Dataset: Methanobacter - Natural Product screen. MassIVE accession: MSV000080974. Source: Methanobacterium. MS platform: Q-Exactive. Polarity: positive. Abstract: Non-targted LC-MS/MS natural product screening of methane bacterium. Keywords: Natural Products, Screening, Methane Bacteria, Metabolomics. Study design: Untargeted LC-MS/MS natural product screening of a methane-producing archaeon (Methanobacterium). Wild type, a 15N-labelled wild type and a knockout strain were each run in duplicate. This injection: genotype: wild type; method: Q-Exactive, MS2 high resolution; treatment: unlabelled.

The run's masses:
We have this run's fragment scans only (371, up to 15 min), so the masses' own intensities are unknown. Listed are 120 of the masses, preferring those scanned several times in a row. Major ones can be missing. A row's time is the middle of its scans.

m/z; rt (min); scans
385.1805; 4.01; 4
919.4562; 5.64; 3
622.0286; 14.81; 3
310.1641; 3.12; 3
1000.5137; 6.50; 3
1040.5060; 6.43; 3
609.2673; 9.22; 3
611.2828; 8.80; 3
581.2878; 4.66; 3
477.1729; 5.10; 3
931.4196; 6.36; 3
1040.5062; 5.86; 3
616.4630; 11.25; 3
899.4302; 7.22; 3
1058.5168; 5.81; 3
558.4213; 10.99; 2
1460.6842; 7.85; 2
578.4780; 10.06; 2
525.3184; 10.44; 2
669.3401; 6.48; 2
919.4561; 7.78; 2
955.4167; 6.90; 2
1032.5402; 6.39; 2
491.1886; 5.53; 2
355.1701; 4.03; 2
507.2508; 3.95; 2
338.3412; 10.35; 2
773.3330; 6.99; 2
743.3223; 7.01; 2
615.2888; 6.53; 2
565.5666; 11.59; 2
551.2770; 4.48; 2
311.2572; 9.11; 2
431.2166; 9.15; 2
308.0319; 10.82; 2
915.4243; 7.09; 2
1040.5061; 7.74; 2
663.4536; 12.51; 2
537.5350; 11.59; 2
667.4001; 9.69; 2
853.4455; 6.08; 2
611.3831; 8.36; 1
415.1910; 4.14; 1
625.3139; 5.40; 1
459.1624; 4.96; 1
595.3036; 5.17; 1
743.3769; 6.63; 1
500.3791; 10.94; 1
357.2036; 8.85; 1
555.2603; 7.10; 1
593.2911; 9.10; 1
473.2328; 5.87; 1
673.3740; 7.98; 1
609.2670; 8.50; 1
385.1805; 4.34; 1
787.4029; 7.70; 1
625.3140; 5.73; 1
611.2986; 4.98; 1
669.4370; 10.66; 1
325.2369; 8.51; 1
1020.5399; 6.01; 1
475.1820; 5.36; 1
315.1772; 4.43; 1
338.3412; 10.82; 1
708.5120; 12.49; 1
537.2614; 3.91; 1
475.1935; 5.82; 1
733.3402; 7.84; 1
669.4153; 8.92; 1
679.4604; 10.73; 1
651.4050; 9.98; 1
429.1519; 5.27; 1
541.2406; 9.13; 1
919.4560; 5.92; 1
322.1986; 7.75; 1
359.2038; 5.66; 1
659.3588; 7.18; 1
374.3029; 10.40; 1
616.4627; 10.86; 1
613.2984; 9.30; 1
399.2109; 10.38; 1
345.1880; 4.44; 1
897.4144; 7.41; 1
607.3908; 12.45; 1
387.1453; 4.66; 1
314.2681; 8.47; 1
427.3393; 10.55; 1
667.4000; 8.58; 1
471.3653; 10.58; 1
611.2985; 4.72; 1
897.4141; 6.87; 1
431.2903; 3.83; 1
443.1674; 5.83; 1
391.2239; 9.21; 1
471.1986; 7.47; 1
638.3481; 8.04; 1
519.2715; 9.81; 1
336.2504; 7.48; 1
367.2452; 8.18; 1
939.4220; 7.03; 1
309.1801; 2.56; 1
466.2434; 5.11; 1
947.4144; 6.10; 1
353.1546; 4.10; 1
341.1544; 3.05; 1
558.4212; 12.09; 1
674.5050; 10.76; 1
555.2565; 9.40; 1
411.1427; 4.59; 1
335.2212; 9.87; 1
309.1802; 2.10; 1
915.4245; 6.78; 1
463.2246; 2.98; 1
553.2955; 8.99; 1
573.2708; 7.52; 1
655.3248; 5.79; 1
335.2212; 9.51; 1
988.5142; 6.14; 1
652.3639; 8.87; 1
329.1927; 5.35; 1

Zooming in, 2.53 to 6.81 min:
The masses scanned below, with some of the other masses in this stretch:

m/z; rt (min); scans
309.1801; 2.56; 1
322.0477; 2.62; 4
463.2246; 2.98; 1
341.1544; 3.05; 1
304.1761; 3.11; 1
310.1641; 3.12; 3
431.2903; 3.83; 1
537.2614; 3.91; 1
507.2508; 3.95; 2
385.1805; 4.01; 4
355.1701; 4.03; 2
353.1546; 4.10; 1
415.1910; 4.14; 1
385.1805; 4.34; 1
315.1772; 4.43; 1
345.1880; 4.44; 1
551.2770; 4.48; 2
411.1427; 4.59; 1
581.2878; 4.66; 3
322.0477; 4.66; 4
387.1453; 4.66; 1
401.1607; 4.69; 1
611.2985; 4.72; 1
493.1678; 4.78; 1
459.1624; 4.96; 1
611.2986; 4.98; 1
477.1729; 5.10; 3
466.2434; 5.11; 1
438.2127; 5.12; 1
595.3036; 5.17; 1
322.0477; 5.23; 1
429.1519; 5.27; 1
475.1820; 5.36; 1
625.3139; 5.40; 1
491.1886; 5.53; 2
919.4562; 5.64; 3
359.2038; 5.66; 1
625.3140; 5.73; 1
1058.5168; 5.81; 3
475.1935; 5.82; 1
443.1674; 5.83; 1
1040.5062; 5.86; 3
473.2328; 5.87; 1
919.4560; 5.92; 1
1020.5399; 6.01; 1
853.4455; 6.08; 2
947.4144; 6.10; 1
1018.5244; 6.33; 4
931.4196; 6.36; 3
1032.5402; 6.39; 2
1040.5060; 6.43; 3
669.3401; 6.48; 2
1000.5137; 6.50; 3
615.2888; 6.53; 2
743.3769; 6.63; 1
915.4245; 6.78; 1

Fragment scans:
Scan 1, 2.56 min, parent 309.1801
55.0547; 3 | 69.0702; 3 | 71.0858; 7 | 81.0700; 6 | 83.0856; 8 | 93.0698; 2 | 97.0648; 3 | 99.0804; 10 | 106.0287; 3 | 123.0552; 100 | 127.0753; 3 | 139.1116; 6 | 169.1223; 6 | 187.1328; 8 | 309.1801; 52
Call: Ion C16H25N2O4+, likely [M]+ of C16H25N2O4; structure open. (p = 0.75).
Fragment ions:
- 309.1801 = precursor
- 187.1328 = C10H19O3+
- 169.1223 = C10H17O2+
- 139.1116 = C9H15O+
- 123.0552 = C6H7N2O+
- 99.0804 = C6H11O+
- 83.0856 = C6H11+
- 81.0700 = C6H9+
- 71.0858 = C5H11+

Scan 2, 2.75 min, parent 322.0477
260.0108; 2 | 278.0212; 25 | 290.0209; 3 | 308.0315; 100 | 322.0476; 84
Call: Candidate ion formulas, none certain: C15H13ClNO5+, score 0.18.

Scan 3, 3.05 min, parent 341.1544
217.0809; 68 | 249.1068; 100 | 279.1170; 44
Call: Ion C11H22N6NaO5+, likely [M+Na]+ of C11H22N6O5; structure open. (p = 0.76).
Fragment ions:
- 279.1170 = C9H16N6NaO3+
- 249.1068 = C8H14N6NaO2+
Chance of each structure for C11H22N6O5 [M+Na]+:
- 0.20 COCNc1nc(N(CO)COC)nc(N(CO)COC)n1
- 0.17 COCN(CO)c1nc(NCO)nc(N(COC)COC)n1
- 0.63 none of these

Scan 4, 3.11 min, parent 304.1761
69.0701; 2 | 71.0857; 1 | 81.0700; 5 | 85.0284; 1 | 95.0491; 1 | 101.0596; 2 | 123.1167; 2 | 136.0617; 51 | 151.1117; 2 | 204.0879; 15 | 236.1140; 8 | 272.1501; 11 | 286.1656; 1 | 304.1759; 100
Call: Neutral losses: CH4O to 272.1501, C5H8 to 236.1140. Fragments with one fitting formula: 81.0700 C6H9+.

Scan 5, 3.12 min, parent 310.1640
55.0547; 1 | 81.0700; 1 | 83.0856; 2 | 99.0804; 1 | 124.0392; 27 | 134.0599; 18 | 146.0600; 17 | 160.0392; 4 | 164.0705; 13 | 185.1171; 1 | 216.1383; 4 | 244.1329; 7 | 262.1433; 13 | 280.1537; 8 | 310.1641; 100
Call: Ion formula probably C16H24NO5+. (p = 0.82).
Fragment ions:
- 310.1641 = precursor
- 280.1537 = C15H22NO4+
- 262.1433 = C15H20NO3+
- 244.1329 = C15H18NO2+
- 216.1383 = C14H18NO+
- 185.1171 = C10H17O3+
- 164.0705 = C9H10NO2+
- 160.0392 = C9H6NO2+
- 146.0600 = C9H8NO+
- 134.0599 = C8H8NO+
- 124.0392 = C6H6NO2+
- 83.0856 = C6H11+
- 81.0700 = C6H9+

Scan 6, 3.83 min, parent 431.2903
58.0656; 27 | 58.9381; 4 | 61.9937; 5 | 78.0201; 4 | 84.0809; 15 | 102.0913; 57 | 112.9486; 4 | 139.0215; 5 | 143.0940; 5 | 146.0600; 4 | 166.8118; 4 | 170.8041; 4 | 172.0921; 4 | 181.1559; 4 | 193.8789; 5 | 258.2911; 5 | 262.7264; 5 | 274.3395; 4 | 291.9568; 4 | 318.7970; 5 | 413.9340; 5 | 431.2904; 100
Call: [M+H]+ of C25H38N2O4; a weak lead is CN(C)CC(O)COc1ccc(C(C)(C)c2ccc(OCC(O)CN(C)C)cc2)cc1 or something close to it. (p = 0.52). Class: Benzene and substituted derivatives.
Fragment ions:
- 431.2904 = precursor
- 146.0600 = C9H8NO+
- 102.0913 = C5H12NO+
- 84.0809 = C5H10N+
- 58.0656 = C3H8N+
Chance of each structure for C25H38N2O4 [M+H]+:
- 0.26 CN(C)CC(O)COc1ccc(C(C)(C)c2ccc(OCC(O)CN(C)C)cc2)cc1
- 0.74 none of these

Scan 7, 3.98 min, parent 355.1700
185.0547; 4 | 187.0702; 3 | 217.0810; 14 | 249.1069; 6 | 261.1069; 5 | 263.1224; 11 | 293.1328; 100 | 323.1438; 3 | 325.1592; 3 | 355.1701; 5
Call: Ion formula probably C12H24N6NaO5+. (p = 0.67).
Fragment ions:
- 355.1701 = precursor
- 293.1328 = C10H18N6NaO3+
- 263.1224 = C9H16N6NaO2+
- 249.1069 = C8H14N6NaO2+
- 217.0810 = C8H13N2O5+
Chance of each structure for C12H24N6O5 [M+Na]+:
- 0.20 COCN(COC)c1nc(NCO)nc(N(COC)COC)n1
- 0.15 COCNc1nc(N(CO)COC)nc(N(COC)COC)n1
- 0.65 none of these

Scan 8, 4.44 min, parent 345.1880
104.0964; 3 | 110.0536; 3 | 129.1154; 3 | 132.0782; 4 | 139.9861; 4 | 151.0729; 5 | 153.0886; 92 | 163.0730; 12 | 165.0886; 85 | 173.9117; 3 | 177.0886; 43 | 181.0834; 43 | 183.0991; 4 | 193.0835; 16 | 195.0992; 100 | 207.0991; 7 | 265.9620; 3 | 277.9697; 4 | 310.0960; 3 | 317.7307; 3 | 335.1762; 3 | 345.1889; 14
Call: Unknown.

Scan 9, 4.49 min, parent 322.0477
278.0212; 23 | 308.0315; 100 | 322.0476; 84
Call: Not annotated.

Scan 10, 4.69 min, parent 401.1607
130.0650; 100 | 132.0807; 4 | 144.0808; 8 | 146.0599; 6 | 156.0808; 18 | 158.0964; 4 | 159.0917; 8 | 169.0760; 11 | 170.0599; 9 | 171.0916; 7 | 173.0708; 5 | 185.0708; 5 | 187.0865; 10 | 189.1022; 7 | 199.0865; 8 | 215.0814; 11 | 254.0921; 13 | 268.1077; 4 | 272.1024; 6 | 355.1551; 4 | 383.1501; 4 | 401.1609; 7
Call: Ion C23H21N4O3+, likely [M+H]+ of C23H20N4O3; structure open. (p = 0.83).
Fragment ions:
- 401.1609 = precursor
- 383.1501 = C23H19N4O2+
- 355.1551 = C22H19N4O+
- 272.1024 = C14H14N3O3+
- 254.0921 = C14H12N3O2+
- 215.0814 = C12H11N2O2+
- 199.0865 = C12H11N2O+
- 189.1022 = C11H13N2O+
- 187.0865 = C11H11N2O+
- 185.0708 = C11H9N2O+
- 173.0708 = C10H9N2O+
- 171.0916 = C11H11N2+
- 170.0599 = C11H8NO+
- 169.0760 = C11H9N2+
- 159.0917 = C10H11N2+
- 156.0808 = C11H10N+
- 146.0599 = C9H8NO+
- 144.0808 = C10H10N+
- 132.0807 = C9H10N+
- 130.0650 = C9H8N+

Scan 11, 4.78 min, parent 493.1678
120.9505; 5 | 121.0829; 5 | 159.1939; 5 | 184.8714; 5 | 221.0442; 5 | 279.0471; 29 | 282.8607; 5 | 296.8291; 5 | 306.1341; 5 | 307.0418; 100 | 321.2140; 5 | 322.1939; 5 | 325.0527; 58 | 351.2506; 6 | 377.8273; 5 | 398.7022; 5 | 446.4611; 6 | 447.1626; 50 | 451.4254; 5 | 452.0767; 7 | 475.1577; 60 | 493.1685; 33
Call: Ion C22H30NaO11+, likely [M+Na]+ of C22H30O11; structure open. (p = 0.81).
Fragment ions:
- 493.1685 = precursor
- 475.1577 = C22H28NaO10+
- 447.1626 = C21H28NaO9+
- 325.0527 = C12H14NaO9+
- 307.0418 = C12H12NaO8+
- 279.0471 = C11H12NaO7+
- 221.0442 = C11H9O5+

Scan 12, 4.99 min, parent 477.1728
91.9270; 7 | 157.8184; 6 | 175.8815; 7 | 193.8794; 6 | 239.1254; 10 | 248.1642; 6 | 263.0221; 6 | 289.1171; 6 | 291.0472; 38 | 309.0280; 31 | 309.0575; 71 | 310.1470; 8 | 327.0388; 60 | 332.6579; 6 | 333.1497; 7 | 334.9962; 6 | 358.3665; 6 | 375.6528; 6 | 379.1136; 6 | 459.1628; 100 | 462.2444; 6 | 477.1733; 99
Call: Neutral losses: H2O to 459.1628.

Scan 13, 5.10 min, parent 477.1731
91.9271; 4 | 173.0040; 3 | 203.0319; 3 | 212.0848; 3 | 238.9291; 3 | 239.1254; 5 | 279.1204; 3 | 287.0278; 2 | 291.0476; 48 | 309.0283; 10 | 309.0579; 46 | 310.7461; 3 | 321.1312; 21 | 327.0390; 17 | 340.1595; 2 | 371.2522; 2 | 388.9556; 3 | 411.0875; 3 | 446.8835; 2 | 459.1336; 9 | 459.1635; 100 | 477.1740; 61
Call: Ion C22H30NaO10+, likely [M+Na]+ of C22H30O10; structure open. (p = 0.94).
Fragment ions:
- 477.1740 = precursor
- 459.1635 = C22H28NaO9+
- 309.0579 = C12H14NaO8+
- 291.0476 = C12H12NaO7+
- 239.1254 = C11H20NaO4+

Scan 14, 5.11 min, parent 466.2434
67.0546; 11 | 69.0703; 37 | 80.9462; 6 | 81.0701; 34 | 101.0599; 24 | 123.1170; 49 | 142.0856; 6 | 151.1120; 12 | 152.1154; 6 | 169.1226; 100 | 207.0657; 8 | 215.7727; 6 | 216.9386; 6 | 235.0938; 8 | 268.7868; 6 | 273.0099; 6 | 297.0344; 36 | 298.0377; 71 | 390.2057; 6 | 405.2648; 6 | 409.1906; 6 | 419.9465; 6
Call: Fragments with one fitting formula: 123.1170 C9H15+, 81.0701 C6H9+, 69.0703 C5H9+, 67.0546 C5H7+.

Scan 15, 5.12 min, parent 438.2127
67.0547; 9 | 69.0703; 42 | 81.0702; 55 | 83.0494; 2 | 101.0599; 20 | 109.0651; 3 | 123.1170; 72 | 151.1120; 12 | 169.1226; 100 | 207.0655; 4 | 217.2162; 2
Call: Ion C22H32NO8+, likely [M+NH4]+ of C22H28O8; structure open. (p = 0.87).
Fragment ions:
- 169.1226 = C10H17O2+
- 151.1120 = C10H15O+
- 123.1170 = C9H15+
- 101.0599 = C5H9O2+
- 81.0702 = C6H9+
- 69.0703 = C5H9+
- 67.0547 = C5H7+

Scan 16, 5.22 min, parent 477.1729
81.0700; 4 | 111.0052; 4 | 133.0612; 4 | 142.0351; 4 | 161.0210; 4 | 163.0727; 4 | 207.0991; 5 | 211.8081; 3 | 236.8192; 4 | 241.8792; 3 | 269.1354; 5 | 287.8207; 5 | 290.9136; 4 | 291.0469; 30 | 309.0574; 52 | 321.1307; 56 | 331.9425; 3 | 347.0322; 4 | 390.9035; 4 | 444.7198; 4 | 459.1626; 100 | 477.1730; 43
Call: Ion C22H30NaO10+, likely [M+Na]+ of C22H30O10; structure open. (p = 0.91).
Fragment ions:
- 477.1730 = precursor
- 459.1626 = C22H28NaO9+
- 309.0574 = C12H14NaO8+
- 291.0469 = C12H12NaO7+
- 269.1354 = C12H22NaO5+
- 207.0991 = C10H16NaO3+
- 163.0727 = C8H12NaO2+
- 161.0210 = C7H6NaO3+
- 111.0052 = C3H4NaO3+

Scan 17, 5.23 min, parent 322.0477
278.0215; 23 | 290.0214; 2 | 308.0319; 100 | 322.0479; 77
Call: No annotation.

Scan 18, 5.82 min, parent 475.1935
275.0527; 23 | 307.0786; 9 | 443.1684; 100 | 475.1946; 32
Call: Ion C23H32NaO9+, likely [M+Na]+ of C23H32O9; structure open. (p = 0.85).
Fragment ions:
- 475.1946 = precursor
- 443.1684 = C22H28NaO8+
- 307.0786 = C13H16NaO7+
- 275.0527 = C12H12NaO6+

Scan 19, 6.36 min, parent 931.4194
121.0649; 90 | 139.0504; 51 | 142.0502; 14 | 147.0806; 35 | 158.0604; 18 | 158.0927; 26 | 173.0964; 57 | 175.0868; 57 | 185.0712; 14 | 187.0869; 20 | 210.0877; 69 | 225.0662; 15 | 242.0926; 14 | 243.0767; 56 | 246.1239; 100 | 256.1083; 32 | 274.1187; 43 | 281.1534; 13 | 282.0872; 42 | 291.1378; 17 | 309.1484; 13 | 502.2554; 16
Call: Ion formula probably C46H59N8O13+. (p = 0.59).
Fragment ions:
- 309.1484 = C20H21O3+
- 282.0872 = C15H12N3O3+
- 281.1534 = C19H21O2+
- 274.1187 = C14H16N3O3+
- 256.1083 = C14H14N3O2+
- 246.1239 = C13H16N3O2+
- 243.0767 = C13H11N2O3+
- 242.0926 = C13H12N3O2+
- 225.0662 = C13H9N2O2+
- 210.0877 = C9H12N3O3+
- 187.0869 = C11H11N2O+
- 185.0712 = C11H9N2O+
- 175.0868 = C10H11N2O+
- 173.0964 = C12H13O+
- 158.0927 = C6H12N3O2+
- 158.0604 = C10H8NO+
- 147.0806 = C10H11O+
- 142.0502 = C6H8NO3+
- 139.0504 = C6H7N2O2+
- 121.0649 = C8H9O+

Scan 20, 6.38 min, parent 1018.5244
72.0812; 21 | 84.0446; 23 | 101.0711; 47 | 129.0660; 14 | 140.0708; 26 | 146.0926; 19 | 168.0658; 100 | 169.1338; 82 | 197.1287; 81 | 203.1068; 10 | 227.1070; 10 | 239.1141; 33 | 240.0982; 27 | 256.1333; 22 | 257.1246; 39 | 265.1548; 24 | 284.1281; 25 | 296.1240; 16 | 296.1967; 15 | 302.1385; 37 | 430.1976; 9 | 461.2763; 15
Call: Fragments with one fitting formula: 101.0711 C4H9N2O+, 84.0446 C4H6NO+, 72.0812 C4H10N+.

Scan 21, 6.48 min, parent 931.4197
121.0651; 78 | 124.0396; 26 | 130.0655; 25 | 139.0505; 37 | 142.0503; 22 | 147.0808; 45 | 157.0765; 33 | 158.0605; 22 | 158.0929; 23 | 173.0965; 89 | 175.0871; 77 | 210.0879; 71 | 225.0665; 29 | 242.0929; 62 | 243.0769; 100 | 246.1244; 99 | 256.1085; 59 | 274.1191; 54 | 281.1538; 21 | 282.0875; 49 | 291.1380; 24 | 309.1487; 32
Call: Ion formula probably C46H59N8O13+. (p = 0.59).
Fragment ions:
- 309.1487 = C20H21O3+
- 282.0875 = C15H12N3O3+
- 281.1538 = C19H21O2+
- 274.1191 = C14H16N3O3+
- 256.1085 = C14H14N3O2+
- 246.1244 = C13H16N3O2+
- 243.0769 = C13H11N2O3+
- 242.0929 = C13H12N3O2+
- 225.0665 = C13H9N2O2+
- 210.0879 = C9H12N3O3+
- 175.0871 = C10H11N2O+
- 173.0965 = C12H13O+
- 158.0929 = C6H12N3O2+
- 158.0605 = C10H8NO+
- 157.0765 = C10H9N2+
- 147.0808 = C10H11O+
- 142.0503 = C6H8NO3+
- 139.0505 = C6H7N2O2+
- 130.0655 = C9H8N+
- 124.0396 = C6H6NO2+
- 121.0651 = C8H9O+

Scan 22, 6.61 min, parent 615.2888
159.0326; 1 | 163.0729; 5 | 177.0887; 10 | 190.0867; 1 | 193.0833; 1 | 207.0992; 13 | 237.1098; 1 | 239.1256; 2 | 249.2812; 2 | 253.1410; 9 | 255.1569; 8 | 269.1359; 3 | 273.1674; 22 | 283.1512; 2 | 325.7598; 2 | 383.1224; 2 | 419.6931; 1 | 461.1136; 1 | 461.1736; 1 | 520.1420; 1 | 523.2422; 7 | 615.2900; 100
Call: Candidate ion formulas, none certain: C30H44N2NaO10+, score 0.12.

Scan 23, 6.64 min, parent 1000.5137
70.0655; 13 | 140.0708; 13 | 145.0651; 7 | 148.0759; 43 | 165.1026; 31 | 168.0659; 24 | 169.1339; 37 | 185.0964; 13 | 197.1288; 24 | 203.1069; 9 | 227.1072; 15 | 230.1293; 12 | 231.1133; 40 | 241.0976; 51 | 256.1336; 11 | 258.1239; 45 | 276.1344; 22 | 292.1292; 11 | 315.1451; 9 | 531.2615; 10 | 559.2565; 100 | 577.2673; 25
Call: Fragments with one fitting formula: 169.1339 C9H17N2O+, 168.0659 C8H10NO3+, 70.0655 C4H8N+.

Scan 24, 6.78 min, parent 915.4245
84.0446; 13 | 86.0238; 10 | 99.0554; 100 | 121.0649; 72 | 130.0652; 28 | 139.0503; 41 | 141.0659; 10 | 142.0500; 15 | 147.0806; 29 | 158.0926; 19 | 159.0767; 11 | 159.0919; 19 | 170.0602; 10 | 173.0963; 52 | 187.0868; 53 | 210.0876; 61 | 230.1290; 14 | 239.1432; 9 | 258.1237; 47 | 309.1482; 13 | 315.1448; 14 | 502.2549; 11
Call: Ion C46H59N8O12+, likely [M+H]+ of C46H58N8O12; structure open. (p = 0.74).
Fragment ions:
- 309.1482 = C20H21O3+
- 258.1237 = C14H16N3O2+
- 239.1432 = C17H19O+
- 230.1290 = C13H16N3O+
- 210.0876 = C9H12N3O3+
- 187.0868 = C11H11N2O+
- 173.0963 = C12H13O+
- 170.0602 = C11H8NO+
- 159.0919 = C10H11N2+
- 159.0767 = C6H11N2O3+
- 158.0926 = C6H12N3O2+
- 147.0806 = C10H11O+
- 142.0500 = C6H8NO3+
- 141.0659 = C6H9N2O2+
- 139.0503 = C6H7N2O2+
- 130.0652 = C9H8N+
- 121.0649 = C8H9O+
- 99.0554 = C4H7N2O+
- 86.0238 = C3H4NO2+
- 84.0446 = C4H6NO+

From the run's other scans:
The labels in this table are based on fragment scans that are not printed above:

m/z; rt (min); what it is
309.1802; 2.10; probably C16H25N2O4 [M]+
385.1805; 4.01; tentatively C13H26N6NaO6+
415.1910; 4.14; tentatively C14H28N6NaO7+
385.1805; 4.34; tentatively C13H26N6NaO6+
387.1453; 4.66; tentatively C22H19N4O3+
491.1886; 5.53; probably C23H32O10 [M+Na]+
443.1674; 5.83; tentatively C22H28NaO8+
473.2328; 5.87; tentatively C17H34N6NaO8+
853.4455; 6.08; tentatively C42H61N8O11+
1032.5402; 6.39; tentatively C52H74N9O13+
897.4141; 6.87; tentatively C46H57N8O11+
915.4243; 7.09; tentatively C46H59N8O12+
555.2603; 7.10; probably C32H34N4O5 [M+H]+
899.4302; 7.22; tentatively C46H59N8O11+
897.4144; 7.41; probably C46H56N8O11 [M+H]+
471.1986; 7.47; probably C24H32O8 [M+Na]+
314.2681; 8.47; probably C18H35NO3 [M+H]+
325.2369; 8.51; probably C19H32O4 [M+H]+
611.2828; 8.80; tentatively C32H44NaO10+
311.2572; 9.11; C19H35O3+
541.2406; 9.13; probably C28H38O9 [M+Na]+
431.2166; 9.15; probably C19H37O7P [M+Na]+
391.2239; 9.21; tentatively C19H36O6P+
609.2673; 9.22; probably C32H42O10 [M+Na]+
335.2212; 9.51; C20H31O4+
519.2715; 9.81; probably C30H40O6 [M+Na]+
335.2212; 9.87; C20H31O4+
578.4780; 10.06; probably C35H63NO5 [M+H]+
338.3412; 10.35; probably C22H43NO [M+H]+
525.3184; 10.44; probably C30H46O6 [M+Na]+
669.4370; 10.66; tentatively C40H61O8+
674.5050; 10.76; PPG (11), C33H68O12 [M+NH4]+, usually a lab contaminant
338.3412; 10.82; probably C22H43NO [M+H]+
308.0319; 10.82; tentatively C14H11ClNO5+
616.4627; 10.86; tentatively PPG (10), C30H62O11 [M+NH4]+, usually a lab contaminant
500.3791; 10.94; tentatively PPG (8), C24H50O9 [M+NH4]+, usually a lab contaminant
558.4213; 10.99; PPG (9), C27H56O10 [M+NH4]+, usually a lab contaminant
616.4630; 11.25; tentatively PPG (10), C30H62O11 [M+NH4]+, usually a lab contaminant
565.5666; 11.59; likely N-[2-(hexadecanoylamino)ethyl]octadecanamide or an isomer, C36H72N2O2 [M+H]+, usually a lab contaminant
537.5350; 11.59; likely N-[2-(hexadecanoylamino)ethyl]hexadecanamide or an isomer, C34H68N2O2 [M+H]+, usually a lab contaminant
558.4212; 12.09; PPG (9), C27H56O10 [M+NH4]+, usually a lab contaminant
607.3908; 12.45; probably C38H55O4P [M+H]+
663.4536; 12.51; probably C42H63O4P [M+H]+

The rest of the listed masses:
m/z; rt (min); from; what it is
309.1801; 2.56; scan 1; probably C16H25N2O4 [M]+
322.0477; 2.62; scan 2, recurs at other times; not assigned (perhaps background, or a peak's tail)
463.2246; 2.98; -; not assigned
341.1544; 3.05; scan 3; probably C11H22N6O5 [M+Na]+
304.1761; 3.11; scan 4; not assigned
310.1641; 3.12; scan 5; tentatively C16H24NO5+
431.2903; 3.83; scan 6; tentatively CN(C)CC(O)COc1ccc(C(C)(C)c2ccc(OCC(O)CN(C)C)cc2)cc1 or an isomer, C25H38N2O4 [M+H]+, usually a lab contaminant
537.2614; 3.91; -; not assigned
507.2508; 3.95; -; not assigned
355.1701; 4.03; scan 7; tentatively C12H24N6NaO5+
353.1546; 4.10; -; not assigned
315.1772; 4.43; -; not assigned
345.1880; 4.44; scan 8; not assigned
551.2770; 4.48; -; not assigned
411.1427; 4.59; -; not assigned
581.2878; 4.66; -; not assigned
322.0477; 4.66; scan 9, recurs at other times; not assigned (perhaps background, or a peak's tail)
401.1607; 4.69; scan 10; probably C23H20N4O3 [M+H]+
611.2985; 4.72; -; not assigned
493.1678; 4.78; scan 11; probably C22H30O11 [M+Na]+
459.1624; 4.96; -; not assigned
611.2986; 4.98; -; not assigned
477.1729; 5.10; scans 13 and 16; probably C22H30O10 [M+Na]+
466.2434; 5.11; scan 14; not assigned
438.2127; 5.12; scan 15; probably C22H28O8 [M+NH4]+
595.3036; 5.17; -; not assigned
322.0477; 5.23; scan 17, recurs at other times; not assigned (perhaps background, or a peak's tail)
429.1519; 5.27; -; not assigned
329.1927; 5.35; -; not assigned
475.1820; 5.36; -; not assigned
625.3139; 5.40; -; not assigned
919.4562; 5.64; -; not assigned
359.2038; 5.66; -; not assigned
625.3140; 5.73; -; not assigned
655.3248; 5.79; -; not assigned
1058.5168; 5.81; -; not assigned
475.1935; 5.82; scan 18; probably C23H32O9 [M+Na]+
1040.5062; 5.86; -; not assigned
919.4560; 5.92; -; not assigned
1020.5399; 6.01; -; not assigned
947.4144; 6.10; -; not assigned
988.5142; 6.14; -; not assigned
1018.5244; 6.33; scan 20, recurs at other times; not assigned (perhaps background, or a peak's tail)
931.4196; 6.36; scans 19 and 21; tentatively C46H59N8O13+
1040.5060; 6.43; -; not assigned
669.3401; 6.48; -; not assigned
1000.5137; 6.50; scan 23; not assigned
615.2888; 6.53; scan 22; not assigned
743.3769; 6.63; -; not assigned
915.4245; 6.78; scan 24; probably C46H58N8O12 [M+H]+
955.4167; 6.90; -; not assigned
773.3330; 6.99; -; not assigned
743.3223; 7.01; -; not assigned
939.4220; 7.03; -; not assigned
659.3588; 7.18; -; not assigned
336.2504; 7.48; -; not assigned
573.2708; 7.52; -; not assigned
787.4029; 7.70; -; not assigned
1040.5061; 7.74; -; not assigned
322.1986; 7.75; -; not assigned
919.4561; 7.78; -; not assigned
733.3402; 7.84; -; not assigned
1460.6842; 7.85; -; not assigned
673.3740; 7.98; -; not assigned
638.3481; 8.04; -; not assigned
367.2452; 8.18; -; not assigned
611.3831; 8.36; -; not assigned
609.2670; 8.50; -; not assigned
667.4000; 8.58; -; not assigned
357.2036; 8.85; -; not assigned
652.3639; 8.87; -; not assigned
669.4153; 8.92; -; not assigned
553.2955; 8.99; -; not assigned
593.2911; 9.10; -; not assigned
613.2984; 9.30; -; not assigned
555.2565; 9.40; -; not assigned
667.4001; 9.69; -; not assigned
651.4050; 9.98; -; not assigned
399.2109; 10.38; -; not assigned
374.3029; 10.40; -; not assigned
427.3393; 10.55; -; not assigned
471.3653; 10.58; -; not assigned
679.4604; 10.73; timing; probably [M+Na]+ of the molecule that gives 674.5050 (PPG (11)), usually a lab contaminant
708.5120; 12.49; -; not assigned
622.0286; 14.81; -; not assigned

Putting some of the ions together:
- At 10.76 min, 2 masses probably come from one molecule, PPG (11) (C33H68O12), usually a lab contaminant: 674.5050 [M+NH4]+ and 679.4604 [M+Na]+.